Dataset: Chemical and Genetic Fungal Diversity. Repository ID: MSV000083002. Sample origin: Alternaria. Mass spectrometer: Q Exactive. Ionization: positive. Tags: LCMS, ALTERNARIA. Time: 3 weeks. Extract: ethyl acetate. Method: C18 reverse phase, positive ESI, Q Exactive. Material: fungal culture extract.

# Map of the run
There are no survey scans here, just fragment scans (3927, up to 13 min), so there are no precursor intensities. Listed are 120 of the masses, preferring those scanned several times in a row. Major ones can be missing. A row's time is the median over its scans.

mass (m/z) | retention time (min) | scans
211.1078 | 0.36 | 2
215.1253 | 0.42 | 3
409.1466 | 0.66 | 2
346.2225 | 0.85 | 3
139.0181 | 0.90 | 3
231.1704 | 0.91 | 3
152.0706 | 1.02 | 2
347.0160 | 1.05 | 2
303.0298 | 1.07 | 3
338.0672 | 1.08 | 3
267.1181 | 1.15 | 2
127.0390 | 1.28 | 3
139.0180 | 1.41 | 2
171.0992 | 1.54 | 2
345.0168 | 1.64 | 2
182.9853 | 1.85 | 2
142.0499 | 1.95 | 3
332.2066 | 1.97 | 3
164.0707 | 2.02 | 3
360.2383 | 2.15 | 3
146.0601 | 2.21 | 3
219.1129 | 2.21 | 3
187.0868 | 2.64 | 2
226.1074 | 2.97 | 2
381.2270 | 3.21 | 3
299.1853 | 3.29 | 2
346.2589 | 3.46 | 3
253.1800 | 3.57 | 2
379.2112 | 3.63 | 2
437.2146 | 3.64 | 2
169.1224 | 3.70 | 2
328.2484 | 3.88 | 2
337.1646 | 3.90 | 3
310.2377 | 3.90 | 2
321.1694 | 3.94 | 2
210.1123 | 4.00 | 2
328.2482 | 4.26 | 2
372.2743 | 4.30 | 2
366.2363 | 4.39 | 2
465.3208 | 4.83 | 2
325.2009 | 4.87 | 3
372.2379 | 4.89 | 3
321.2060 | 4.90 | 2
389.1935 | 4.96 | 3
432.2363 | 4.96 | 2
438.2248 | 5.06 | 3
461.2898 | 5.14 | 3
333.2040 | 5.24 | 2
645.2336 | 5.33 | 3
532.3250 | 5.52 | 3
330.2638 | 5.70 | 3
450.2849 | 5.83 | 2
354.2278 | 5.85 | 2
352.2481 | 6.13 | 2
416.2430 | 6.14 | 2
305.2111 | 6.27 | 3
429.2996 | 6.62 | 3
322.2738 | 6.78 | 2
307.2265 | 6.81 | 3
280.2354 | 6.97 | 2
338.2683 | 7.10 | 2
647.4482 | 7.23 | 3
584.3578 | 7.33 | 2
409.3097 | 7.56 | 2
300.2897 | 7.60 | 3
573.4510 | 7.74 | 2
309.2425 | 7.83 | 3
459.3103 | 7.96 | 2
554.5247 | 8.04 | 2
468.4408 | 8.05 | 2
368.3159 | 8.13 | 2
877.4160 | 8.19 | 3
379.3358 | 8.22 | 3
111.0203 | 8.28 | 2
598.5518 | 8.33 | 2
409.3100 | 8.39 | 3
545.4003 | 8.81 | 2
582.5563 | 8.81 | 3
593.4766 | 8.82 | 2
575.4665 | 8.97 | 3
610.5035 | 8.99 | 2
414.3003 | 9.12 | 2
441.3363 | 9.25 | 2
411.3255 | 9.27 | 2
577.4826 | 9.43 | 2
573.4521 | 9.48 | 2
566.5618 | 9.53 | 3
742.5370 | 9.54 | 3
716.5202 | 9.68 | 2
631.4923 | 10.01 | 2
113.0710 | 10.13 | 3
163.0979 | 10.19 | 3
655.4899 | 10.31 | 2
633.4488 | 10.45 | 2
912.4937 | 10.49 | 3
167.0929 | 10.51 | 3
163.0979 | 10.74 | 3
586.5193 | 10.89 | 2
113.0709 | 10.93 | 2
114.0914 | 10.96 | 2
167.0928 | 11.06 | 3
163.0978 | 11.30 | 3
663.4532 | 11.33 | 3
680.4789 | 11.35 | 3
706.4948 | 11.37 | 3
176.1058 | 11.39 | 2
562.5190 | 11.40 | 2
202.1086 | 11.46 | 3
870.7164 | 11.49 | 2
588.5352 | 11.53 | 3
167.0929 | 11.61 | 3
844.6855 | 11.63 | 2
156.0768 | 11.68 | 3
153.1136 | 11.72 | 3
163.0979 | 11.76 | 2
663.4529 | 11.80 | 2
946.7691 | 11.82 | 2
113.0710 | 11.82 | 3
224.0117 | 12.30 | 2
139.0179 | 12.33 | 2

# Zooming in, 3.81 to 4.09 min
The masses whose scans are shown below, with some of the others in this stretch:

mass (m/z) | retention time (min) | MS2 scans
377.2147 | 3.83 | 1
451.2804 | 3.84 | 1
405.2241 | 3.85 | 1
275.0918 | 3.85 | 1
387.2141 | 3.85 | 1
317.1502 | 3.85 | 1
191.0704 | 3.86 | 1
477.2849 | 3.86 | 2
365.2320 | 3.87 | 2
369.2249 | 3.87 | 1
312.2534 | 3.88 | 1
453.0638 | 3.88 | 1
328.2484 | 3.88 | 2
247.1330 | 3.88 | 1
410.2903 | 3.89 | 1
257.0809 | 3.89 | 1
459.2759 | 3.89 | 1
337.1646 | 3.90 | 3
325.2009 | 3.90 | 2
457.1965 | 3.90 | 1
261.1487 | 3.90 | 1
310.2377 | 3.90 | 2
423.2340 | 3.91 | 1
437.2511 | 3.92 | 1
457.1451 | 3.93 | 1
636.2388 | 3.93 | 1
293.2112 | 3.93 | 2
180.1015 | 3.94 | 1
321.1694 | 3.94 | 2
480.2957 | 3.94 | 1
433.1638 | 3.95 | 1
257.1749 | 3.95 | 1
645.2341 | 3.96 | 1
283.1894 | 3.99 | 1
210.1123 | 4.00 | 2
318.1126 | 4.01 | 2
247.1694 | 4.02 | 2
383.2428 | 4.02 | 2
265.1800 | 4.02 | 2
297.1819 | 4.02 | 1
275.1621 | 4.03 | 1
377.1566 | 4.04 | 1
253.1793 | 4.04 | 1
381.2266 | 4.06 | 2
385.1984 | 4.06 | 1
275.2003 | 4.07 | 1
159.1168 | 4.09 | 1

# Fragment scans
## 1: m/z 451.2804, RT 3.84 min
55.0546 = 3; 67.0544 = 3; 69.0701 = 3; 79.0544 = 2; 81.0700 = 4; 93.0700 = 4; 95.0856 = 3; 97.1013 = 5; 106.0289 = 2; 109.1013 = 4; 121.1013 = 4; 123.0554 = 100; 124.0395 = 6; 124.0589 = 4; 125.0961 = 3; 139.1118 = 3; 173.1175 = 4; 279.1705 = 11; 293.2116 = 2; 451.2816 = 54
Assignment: Ion formula probably C24H39N2O6+. Another ion of the same compound would help confirm this.
Fragment ions:
  81.0700 = C6H9+
  93.0700 = C7H9+
  97.1013 = C7H13+
  109.1013 = C8H13+
  123.0554 = C6H7N2O+
  124.0395 = C6H6NO2+
  279.1705 = C15H23N2O3+
  451.2816 = precursor

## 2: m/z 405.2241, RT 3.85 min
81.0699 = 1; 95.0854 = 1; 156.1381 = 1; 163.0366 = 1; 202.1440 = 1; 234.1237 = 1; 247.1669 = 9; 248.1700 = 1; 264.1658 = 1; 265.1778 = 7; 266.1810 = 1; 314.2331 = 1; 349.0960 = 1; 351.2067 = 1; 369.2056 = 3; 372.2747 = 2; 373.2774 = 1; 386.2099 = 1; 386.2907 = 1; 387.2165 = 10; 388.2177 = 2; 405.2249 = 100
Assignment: Likely formula C21H34O6 ([M+Na]+, ion C21H34NaO6+).

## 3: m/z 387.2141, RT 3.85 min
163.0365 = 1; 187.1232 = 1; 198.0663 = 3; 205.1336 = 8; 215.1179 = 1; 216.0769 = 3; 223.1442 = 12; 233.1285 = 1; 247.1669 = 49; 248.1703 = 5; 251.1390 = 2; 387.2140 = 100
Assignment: Likely formula C21H32O5 ([M+Na]+, ion C21H32NaO5+). A better scan would help confirm this.
Fragment ions:
  247.1669 = C14H24NaO2+
  387.2140 = precursor

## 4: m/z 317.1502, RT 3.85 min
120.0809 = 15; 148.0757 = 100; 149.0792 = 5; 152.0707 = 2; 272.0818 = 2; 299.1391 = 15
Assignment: Ion formula probably C17H21N2O4+.
Fragment ions:
  120.0809 = C8H10N+
  148.0757 = C9H10NO+
  299.1391 = C17H19N2O3+

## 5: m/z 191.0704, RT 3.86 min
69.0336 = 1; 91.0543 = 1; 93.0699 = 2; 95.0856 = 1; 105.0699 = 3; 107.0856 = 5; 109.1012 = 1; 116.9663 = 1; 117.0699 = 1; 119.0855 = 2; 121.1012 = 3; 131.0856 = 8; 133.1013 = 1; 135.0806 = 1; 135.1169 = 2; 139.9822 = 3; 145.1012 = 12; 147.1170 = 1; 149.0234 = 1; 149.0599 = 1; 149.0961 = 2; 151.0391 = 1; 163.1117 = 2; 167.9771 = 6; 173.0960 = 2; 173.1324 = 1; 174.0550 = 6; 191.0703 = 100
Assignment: Ion formula probably C11H11O3+. A better scan would help confirm this.

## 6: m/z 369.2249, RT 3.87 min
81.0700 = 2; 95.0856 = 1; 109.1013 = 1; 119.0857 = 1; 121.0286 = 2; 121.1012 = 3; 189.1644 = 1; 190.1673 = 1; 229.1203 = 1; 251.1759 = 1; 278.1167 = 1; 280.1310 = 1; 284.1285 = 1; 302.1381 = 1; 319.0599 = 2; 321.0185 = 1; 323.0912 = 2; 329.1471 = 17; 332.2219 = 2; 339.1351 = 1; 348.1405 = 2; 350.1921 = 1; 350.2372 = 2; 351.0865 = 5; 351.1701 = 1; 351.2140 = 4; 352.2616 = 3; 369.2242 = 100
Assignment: Ion formula C18H34NaO6+; adduct and structure open. A better scan would help confirm this.

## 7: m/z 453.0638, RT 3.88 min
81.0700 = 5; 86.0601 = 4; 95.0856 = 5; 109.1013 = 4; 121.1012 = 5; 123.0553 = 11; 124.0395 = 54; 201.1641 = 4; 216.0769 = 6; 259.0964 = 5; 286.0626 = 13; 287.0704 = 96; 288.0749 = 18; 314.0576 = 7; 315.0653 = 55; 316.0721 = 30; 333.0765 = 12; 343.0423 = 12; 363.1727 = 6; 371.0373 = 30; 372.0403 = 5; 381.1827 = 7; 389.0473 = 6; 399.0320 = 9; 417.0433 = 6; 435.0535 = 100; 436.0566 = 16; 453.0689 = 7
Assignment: Likely formula C23H16O8S ([M+H]+, ion C23H17O8S+). A better scan would help confirm this.
Fragment ions:
  286.0626 = C19H10O3+•
  287.0704 = C19H11O3+
  315.0653 = C20H11O4+
  316.0721 = C20H12O4+•
  333.0765 = C20H13O5+
  343.0423 = C21H11O3S+
  389.0473 = C22H13O5S+
  417.0433 = C23H13O6S+
  435.0535 = C23H15O7S+
  453.0689 = precursor

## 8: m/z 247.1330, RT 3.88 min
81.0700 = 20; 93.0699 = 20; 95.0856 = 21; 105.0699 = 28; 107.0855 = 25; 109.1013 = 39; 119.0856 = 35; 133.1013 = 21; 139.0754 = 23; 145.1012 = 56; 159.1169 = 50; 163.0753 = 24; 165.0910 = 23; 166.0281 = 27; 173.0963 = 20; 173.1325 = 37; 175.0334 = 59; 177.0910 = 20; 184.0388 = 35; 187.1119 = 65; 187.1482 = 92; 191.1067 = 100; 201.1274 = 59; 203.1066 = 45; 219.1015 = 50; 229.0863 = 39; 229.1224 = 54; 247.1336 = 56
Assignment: Ion formula C15H19O3+; adduct and structure open.
Fragment ions:
  81.0700 = C6H9+
  93.0699 = C7H9+
  95.0856 = C7H11+
  105.0699 = C8H9+
  107.0855 = C8H11+
  109.1013 = C8H13+
  119.0856 = C9H11+
  139.0754 = C8H11O2+
  145.1012 = C11H13+
  159.1169 = C12H15+
  163.0753 = C10H11O2+
  165.0910 = C10H13O2+
  173.0963 = C12H13O+
  173.1325 = C13H17+
  177.0910 = C11H13O2+
  187.1119 = C13H15O+
  191.1067 = C12H15O2+
  201.1274 = C14H17O+
  203.1066 = C13H15O2+
  219.1015 = C13H15O3+
  229.1224 = C15H17O2+
  247.1336 = precursor

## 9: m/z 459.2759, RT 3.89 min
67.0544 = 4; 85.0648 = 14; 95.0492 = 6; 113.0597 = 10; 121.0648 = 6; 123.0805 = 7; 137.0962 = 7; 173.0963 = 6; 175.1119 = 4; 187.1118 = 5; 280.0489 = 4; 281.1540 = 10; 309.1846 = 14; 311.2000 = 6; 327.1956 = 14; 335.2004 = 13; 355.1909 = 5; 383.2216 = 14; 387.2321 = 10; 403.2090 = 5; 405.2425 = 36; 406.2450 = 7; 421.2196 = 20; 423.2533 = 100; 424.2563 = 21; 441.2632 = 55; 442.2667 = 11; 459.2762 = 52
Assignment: Likely formula C27H38O6 ([M+H]+, ion C27H39O6+). Class: Steroids and steroid derivatives.
Fragment ions:
  67.0544 = C5H7+
  85.0648 = C5H9O+
  95.0492 = C6H7O+
  113.0597 = C6H9O2+
  121.0648 = C8H9O+
  123.0805 = C8H11O+
  137.0962 = C9H13O+
  173.0963 = C12H13O+
  175.1119 = C12H15O+
  187.1118 = C13H15O+
  281.1540 = C19H21O2+
  309.1846 = C21H25O2+
  311.2000 = C21H27O2+
  327.1956 = C21H27O3+
  355.1909 = C22H27O4+
  383.2216 = C24H31O4+
  387.2321 = C27H31O2+
  405.2425 = C27H33O3+
  423.2533 = C27H35O4+
  441.2632 = C27H37O5+
  459.2762 = precursor

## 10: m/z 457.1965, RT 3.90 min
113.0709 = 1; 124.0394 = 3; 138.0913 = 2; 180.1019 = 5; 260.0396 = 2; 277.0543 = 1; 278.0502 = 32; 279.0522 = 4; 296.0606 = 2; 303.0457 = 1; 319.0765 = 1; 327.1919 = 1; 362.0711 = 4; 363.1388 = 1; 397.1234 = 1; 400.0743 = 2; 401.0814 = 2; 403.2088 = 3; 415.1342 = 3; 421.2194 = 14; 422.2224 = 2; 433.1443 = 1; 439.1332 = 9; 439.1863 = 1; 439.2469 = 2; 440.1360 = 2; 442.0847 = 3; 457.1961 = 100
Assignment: Ion formula probably C24H29N2O7+. A better scan would help confirm this.

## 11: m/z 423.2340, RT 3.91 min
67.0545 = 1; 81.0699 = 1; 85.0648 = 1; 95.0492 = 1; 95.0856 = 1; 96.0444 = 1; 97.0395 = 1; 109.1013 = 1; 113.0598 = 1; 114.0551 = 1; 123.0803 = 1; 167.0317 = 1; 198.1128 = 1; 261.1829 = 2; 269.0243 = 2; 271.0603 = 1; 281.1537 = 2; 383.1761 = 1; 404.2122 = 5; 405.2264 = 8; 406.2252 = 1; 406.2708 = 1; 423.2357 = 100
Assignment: Small ions: 123.0803 C8H11O+, 114.0551 C5H8NO2+, 113.0598 C6H9O2+, 109.1013 C8H13+, 97.0395 C4H5N2O+, 96.0444 C5H6NO+, 95.0856 C7H11+, 95.0492 C6H7O+, 85.0648 C5H9O+, 81.0699 C6H9+, 67.0545 C5H7+. No formula scored well. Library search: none.

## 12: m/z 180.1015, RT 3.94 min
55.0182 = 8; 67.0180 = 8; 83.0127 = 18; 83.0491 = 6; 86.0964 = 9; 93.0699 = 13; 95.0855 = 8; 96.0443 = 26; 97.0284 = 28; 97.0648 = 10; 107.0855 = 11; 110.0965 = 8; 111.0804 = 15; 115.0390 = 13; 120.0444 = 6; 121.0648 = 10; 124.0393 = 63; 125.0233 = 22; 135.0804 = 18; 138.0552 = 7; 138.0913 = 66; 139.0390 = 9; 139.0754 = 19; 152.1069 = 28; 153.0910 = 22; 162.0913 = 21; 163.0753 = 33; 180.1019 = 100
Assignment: Ion formula probably C10H14NO2+.
Fragment ions:
  55.0182 = C3H3O+
  67.0180 = C4H3O+
  83.0127 = C4H3O2+
  83.0491 = C5H7O+
  93.0699 = C7H9+
  95.0855 = C7H11+
  96.0443 = C5H6NO+
  97.0284 = C5H5O2+
  97.0648 = C6H9O+
  107.0855 = C8H11+
  110.0965 = C7H12N+
  111.0804 = C7H11O+
  120.0444 = C7H6NO+
  121.0648 = C8H9O+
  124.0393 = C6H6NO2+
  135.0804 = C9H11O+
  138.0552 = C7H8NO2+
  138.0913 = C8H12NO+
  139.0754 = C8H11O2+
  152.1069 = C9H14NO+
  153.0910 = C9H13O2+
  162.0913 = C10H12NO+
  163.0753 = C10H11O2+
  180.1019 = precursor

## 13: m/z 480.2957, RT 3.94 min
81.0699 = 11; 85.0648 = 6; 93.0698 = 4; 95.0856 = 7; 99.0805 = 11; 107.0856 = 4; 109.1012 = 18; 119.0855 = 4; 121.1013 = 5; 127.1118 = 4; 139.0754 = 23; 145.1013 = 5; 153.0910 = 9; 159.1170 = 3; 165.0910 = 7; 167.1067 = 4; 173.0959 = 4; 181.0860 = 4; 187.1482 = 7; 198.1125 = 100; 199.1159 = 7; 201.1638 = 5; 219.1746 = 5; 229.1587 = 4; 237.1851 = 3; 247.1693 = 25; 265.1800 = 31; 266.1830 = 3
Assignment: Ion formula probably C26H42NO7+.
Fragment ions:
  81.0699 = C6H9+
  85.0648 = C5H9O+
  95.0856 = C7H11+
  99.0805 = C6H11O+
  109.1012 = C8H13+
  139.0754 = C8H11O2+
  145.1013 = C11H13+
  153.0910 = C9H13O2+
  165.0910 = C10H13O2+
  167.1067 = C10H15O2+
  173.0959 = C12H13O+
  187.1482 = C14H19+
  198.1125 = C10H16NO3+
  201.1638 = C15H21+
  219.1746 = C15H23O+
  229.1587 = C16H21O+
  247.1693 = C16H23O2+
  265.1800 = C16H25O3+

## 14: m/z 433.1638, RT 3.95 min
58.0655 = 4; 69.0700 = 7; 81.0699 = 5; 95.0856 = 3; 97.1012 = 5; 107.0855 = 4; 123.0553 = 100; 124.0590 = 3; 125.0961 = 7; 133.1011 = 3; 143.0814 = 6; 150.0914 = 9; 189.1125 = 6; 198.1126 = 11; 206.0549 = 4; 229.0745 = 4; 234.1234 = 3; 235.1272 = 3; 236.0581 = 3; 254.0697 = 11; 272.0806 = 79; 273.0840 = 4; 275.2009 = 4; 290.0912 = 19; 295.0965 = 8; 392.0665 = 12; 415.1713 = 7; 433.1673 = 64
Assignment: Candidate ion formulas, none certain: C18H29N2O8S+ 0.61; C21H26ClN4O4+ 0.09. Assuming C18H29N2O8S+: fragment formulas: 295.0965 C10H19N2O6S+, 290.0912 C8H20NO8S+, 272.0806 C8H18NO7S+, 254.0697 C8H16NO6S+, 198.1126 C10H16NO3+, 189.1125 C9H17O4+, 150.0914 C9H12NO+, 143.0814 C6H11N2O2+, 125.0961 C8H13O+, 123.0553 C6H7N2O+, 97.1012 C7H13+, 81.0699 C6H9+, 69.0700 C5H9+. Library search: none.

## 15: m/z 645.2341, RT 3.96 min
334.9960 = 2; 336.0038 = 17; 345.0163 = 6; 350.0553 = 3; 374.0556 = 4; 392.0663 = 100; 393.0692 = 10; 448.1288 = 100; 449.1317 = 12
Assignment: Ion formula probably C33H39O13+. What was isolated is the M+2 isotope of that ion.

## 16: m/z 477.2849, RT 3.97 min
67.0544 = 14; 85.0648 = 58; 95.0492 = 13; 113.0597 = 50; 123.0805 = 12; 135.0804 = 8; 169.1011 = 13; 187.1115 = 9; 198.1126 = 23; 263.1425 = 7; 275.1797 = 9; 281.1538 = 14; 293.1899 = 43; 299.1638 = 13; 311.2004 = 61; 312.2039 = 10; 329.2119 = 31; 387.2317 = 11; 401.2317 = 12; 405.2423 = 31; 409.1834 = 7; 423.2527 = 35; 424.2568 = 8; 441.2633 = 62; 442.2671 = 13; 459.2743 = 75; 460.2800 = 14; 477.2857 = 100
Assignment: Likely formula C27H40O7 ([M+H]+, ion C27H41O7+).
Fragment ions:
  67.0544 = C5H7+
  85.0648 = C5H9O+
  95.0492 = C6H7O+
  113.0597 = C6H9O2+
  123.0805 = C8H11O+
  135.0804 = C9H11O+
  169.1011 = C13H13+
  187.1115 = C13H15O+
  299.1638 = C19H23O3+
  311.2004 = C21H27O2+
  329.2119 = C21H29O3+
  387.2317 = C27H31O2+
  401.2317 = C24H33O5+
  405.2423 = C27H33O3+
  423.2527 = C27H35O4+
  441.2633 = C27H37O5+
  459.2743 = C27H39O6+
  477.2857 = precursor

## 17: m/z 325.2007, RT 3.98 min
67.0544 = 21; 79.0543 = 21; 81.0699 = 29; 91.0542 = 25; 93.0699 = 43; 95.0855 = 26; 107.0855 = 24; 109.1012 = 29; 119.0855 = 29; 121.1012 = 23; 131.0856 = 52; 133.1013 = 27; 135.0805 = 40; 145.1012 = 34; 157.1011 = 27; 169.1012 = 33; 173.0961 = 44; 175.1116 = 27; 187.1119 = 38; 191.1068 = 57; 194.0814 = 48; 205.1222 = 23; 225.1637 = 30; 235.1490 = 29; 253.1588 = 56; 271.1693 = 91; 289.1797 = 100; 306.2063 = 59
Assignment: Likely formula C18H28O5 ([M+H]+, ion C18H29O5+).
Fragment ions:
  67.0544 = C5H7+
  79.0543 = C6H7+
  81.0699 = C6H9+
  91.0542 = C7H7+
  93.0699 = C7H9+
  95.0855 = C7H11+
  107.0855 = C8H11+
  109.1012 = C8H13+
  119.0855 = C9H11+
  131.0856 = C10H11+
  135.0805 = C9H11O+
  145.1012 = C11H13+
  157.1011 = C12H13+
  169.1012 = C13H13+
  173.0961 = C12H13O+
  175.1116 = C12H15O+
  191.1068 = C12H15O2+
  205.1222 = C13H17O2+
  225.1637 = C17H21+
  235.1490 = C18H19+
  253.1588 = C18H21O+
  271.1693 = C18H23O2+
  289.1797 = C18H25O3+

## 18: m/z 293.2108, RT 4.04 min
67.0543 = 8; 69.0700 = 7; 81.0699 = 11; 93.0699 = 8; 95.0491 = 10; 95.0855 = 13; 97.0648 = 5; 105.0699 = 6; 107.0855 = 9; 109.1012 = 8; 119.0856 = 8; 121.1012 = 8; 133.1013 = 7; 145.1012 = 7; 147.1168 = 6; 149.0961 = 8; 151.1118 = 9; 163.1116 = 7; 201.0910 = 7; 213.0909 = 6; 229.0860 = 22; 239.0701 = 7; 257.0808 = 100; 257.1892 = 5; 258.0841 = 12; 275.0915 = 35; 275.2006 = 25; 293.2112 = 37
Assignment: Ion formula C18H29O3+; adduct and structure open. Much of the strong signal is not assigned to this ion.

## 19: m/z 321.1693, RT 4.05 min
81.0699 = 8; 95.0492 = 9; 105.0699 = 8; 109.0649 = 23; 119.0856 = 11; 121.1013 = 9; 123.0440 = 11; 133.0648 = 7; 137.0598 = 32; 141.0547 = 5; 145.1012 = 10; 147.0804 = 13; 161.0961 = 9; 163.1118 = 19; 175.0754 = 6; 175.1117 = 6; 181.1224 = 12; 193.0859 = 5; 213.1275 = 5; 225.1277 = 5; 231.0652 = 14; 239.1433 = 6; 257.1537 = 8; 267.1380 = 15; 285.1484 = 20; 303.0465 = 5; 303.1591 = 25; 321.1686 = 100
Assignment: Ion formula C18H25O5+; adduct and structure open.
Fragment ions:
  81.0699 = C6H9+
  95.0492 = C6H7O+
  105.0699 = C8H9+
  109.0649 = C7H9O+
  119.0856 = C9H11+
  123.0440 = C7H7O2+
  133.0648 = C9H9O+
  137.0598 = C8H9O2+
  141.0547 = C7H9O3+
  145.1012 = C11H13+
  147.0804 = C10H11O+
  161.0961 = C11H13O+
  163.1118 = C11H15O+
  175.0754 = C11H11O2+
  175.1117 = C12H15O+
  181.1224 = C11H17O2+
  193.0859 = C11H13O3+
  213.1275 = C15H17O+
  225.1277 = C16H17O+
  239.1433 = C17H19O+
  257.1537 = C17H21O2+
  267.1380 = C18H19O2+
  285.1484 = C18H21O3+
  303.1591 = C18H23O4+
  321.1686 = precursor

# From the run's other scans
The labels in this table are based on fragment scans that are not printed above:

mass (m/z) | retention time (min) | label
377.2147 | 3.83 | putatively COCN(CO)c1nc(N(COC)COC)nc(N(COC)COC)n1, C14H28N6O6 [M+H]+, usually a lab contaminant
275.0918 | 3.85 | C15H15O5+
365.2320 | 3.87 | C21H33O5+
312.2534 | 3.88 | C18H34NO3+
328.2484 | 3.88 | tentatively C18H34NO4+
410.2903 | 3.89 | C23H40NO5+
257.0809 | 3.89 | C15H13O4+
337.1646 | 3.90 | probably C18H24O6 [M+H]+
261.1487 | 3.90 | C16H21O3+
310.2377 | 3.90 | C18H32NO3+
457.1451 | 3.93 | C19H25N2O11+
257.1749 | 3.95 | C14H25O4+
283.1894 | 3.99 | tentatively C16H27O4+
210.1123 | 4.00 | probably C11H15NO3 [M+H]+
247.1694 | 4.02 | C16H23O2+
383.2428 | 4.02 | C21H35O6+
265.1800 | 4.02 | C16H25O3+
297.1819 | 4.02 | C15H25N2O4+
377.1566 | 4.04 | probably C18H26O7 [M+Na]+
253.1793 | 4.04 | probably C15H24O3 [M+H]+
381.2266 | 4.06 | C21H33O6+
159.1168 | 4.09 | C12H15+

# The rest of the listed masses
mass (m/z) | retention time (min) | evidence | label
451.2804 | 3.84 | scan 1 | tentatively C24H39N2O6+
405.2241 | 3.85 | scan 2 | probably C21H34O6 [M+Na]+
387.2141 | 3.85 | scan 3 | probably C21H32O5 [M+Na]+
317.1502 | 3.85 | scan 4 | tentatively C17H21N2O4+
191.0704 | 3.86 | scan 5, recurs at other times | tentatively C11H11O3+ (perhaps background, or a peak's tail)
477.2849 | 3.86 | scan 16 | probably C27H40O7 [M+H]+
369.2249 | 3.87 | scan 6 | probably C18H34NaO6+
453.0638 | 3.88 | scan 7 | probably C23H16O8S [M+H]+
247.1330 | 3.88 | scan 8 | C15H19O3+
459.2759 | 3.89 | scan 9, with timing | probably [M+H-H2O]+ of the molecule that gives 477.2849 (C27H40O7)
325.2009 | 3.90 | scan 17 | probably C18H28O5 [M+H]+
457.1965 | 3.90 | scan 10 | tentatively C24H29N2O7+
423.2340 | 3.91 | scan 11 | not assigned
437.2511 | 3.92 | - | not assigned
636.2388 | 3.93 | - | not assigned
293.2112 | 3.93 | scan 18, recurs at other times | probably C18H29O3+ (the spectrum may be mixed) (perhaps background, or a peak's tail)
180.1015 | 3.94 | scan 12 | tentatively C10H14NO2+
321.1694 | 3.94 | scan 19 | C18H25O5+
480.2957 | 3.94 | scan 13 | tentatively C26H42NO7+
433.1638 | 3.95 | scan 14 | not assigned
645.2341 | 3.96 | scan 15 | perhaps an isotope peak of C33H39O13+
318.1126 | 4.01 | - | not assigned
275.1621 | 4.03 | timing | probably [M+Na]+ of the molecule that gives 253.1793 (C15H24O3)
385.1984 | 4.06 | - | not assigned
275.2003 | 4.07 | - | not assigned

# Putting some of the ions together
- At 3.86 min, 2 masses probably come from one molecule, C27H40O7: 477.2849 [M+H]+ and 459.2759 [M+H-H2O]+.
- At 4.04 min, 2 masses probably come from one molecule, C15H24O3: 253.1793 [M+H]+ and 275.1621 [M+Na]+.